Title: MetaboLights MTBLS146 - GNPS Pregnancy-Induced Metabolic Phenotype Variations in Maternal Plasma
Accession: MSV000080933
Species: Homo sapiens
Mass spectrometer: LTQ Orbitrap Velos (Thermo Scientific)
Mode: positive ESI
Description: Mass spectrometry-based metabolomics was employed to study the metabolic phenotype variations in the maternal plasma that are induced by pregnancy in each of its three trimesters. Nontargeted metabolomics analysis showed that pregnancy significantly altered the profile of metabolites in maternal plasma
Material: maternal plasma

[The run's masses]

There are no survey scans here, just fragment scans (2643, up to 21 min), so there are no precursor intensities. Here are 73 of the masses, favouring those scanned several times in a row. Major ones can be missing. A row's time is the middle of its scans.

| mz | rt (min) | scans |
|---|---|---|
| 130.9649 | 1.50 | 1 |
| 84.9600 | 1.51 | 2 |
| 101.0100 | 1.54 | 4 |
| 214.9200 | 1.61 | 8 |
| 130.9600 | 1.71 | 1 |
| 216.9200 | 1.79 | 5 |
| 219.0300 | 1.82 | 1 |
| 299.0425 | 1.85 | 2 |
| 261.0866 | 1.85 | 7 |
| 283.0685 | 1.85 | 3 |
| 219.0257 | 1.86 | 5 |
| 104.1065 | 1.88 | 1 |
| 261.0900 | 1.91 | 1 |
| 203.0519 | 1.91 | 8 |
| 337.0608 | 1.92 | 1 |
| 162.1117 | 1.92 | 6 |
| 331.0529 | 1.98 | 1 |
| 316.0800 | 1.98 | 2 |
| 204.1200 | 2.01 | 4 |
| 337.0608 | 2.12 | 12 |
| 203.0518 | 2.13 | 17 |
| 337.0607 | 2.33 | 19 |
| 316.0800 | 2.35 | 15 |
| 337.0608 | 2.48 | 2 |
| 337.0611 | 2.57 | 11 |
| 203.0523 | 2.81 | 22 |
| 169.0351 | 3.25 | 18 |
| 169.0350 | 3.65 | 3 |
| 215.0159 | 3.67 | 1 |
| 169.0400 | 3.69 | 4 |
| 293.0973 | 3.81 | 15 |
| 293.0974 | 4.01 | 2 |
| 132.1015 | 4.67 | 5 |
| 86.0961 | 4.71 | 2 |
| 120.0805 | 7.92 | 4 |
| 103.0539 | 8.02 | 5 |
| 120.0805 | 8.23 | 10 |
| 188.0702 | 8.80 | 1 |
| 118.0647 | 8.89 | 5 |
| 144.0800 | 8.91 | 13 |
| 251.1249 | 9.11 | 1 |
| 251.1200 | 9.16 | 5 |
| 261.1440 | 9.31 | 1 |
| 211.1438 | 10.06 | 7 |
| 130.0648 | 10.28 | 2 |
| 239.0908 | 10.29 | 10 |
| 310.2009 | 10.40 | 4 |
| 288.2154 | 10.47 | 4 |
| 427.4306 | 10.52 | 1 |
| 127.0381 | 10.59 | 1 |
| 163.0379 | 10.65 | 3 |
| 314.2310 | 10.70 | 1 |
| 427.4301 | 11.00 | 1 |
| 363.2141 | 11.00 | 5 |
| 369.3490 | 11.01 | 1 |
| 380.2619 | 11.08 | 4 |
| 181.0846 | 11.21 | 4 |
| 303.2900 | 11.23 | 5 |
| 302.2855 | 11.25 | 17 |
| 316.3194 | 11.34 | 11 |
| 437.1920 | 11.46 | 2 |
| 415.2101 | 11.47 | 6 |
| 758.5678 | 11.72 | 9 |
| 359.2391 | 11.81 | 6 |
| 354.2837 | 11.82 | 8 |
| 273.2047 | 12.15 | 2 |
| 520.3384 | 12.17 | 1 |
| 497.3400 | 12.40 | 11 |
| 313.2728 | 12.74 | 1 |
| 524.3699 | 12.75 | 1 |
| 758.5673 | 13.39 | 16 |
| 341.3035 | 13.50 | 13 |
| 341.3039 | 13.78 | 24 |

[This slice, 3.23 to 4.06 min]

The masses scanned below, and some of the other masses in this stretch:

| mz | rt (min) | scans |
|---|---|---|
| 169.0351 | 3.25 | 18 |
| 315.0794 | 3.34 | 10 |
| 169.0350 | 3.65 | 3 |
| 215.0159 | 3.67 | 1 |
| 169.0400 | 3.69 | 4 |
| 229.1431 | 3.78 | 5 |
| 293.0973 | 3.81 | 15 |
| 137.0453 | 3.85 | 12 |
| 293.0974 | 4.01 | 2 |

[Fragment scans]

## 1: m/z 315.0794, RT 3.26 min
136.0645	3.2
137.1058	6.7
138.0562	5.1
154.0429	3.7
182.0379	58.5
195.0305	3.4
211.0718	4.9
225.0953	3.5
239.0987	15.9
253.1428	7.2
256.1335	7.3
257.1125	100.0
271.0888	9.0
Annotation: Best ion formula, uncertain: C10H16N2NaO8+. This scan alone may not settle the call. Much of the strong signal is not assigned to this ion.

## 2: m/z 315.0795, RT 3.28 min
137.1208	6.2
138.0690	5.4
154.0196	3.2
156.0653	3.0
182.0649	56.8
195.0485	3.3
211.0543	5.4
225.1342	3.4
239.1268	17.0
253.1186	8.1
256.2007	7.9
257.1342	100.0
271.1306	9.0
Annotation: Best ion formula, uncertain: C10H16N2NaO8+. This scan alone may not settle the call. Much of the strong signal is not assigned to this ion.

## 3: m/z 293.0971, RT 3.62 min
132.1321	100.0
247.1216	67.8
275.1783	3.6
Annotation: Best ion formula, uncertain: C10H17N2O8+. This ion alone may not settle the call. Much of the strong signal is not assigned to this ion.

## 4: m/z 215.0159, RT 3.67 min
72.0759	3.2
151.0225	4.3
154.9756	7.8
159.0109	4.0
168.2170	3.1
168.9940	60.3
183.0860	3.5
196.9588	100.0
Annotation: Ion formula C6H8NaO7+; adduct and structure open. This scan alone may not settle the call. Much of the strong signal is not assigned to this ion.

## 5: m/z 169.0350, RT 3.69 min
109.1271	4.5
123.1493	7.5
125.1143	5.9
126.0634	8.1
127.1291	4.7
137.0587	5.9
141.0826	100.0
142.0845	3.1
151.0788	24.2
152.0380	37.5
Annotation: Ion formula C5H5N4O3+; adduct and structure open. This scan alone may not settle the call. Much of the strong signal is not assigned to this ion.

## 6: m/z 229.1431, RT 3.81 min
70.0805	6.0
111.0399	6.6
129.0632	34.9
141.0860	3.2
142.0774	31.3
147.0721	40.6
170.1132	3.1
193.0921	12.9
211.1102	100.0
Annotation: Best ion formula, uncertain: C12H21O4+. This scan alone may not settle the call. Much of the strong signal is not assigned to this ion.

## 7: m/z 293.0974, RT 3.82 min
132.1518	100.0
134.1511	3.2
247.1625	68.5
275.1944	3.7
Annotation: Best ion formula, uncertain: C10H17N2O8+. This ion alone may not settle the call. Much of the strong signal is not assigned to this ion.

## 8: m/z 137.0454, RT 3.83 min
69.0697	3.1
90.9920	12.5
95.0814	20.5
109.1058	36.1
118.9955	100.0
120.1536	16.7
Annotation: Best ion formula, uncertain: C5H5N4O+. This scan alone may not settle the call. Much of the strong signal is not assigned to this ion.

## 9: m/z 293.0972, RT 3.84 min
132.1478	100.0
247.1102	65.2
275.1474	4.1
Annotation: Reads as metal adduct ion. This scan alone may not settle the call. Estimated probability 0.81.

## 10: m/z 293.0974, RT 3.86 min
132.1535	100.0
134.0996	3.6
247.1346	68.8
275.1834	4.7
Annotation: Best ion formula, uncertain: C10H17N2O8+. This ion alone may not settle the call. Much of the strong signal is not assigned to this ion.

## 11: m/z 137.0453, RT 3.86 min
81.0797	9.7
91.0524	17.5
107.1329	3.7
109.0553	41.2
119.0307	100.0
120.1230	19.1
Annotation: Best ion formula, uncertain: C5H5N4O+. Much of the strong signal is not assigned to this ion.

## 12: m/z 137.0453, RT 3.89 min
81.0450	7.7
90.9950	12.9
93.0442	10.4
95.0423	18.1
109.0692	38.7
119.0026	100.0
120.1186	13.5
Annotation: Best ion formula, uncertain: C5H5N4O+. This scan alone may not settle the call. Much of the strong signal is not assigned to this ion.

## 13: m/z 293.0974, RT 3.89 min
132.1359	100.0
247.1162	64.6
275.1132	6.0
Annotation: Best ion formula, uncertain: C10H17N2O8+. This ion alone may not settle the call. Much of the strong signal is not assigned to this ion.

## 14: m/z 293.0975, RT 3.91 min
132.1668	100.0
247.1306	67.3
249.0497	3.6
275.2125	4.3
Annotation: Reads as metal adduct ion. This scan alone may not settle the call. Estimated probability 0.78.

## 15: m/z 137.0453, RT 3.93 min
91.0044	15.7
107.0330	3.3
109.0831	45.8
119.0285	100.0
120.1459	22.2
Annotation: Best ion formula, uncertain: C4H9O5+. This scan alone may not settle the call. Much of the strong signal is not assigned to this ion.

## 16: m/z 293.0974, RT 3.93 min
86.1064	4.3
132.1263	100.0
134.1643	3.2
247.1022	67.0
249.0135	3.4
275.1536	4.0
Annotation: Best ion formula, uncertain: C10H17N2O8+. This ion alone may not settle the call.

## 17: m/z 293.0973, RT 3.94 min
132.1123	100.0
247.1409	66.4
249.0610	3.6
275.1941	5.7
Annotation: Best ion formula, uncertain: C10H17N2O8+. This ion alone may not settle the call. Much of the strong signal is not assigned to this ion.

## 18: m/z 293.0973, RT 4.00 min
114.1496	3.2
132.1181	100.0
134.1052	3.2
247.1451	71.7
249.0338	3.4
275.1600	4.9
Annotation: Best ion formula, uncertain: C10H17N2O8+. This ion alone may not settle the call. Much of the strong signal is not assigned to this ion.

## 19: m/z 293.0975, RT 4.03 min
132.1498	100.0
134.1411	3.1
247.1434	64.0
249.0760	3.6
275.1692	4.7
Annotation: Best ion formula, uncertain: C10H17N2O8+. This ion alone may not settle the call. Much of the strong signal is not assigned to this ion.

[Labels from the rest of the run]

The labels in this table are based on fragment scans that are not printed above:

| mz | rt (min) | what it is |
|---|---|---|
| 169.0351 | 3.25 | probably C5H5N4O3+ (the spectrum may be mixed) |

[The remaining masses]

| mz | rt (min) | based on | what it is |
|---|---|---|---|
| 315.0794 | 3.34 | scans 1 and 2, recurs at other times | tentatively C10H16N2NaO8+ (the spectrum may be mixed) (perhaps background, or a peak's tail) |
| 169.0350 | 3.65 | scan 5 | probably C5H5N4O3+ (the spectrum may be mixed) |
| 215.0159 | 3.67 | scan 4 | probably C6H8NaO7+ (the spectrum may be mixed) |
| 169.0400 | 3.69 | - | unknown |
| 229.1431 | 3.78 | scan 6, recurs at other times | tentatively C12H21O4+ (the spectrum may be mixed) (perhaps background, or a peak's tail) |
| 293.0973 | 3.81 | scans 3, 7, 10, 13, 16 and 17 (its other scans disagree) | tentatively C10H17N2O8+ (the spectrum may be mixed) |
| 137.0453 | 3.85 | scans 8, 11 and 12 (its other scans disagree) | tentatively C5H5N4O+ (the spectrum may be mixed) |
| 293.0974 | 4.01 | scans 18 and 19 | tentatively C10H17N2O8+ (the spectrum may be mixed) |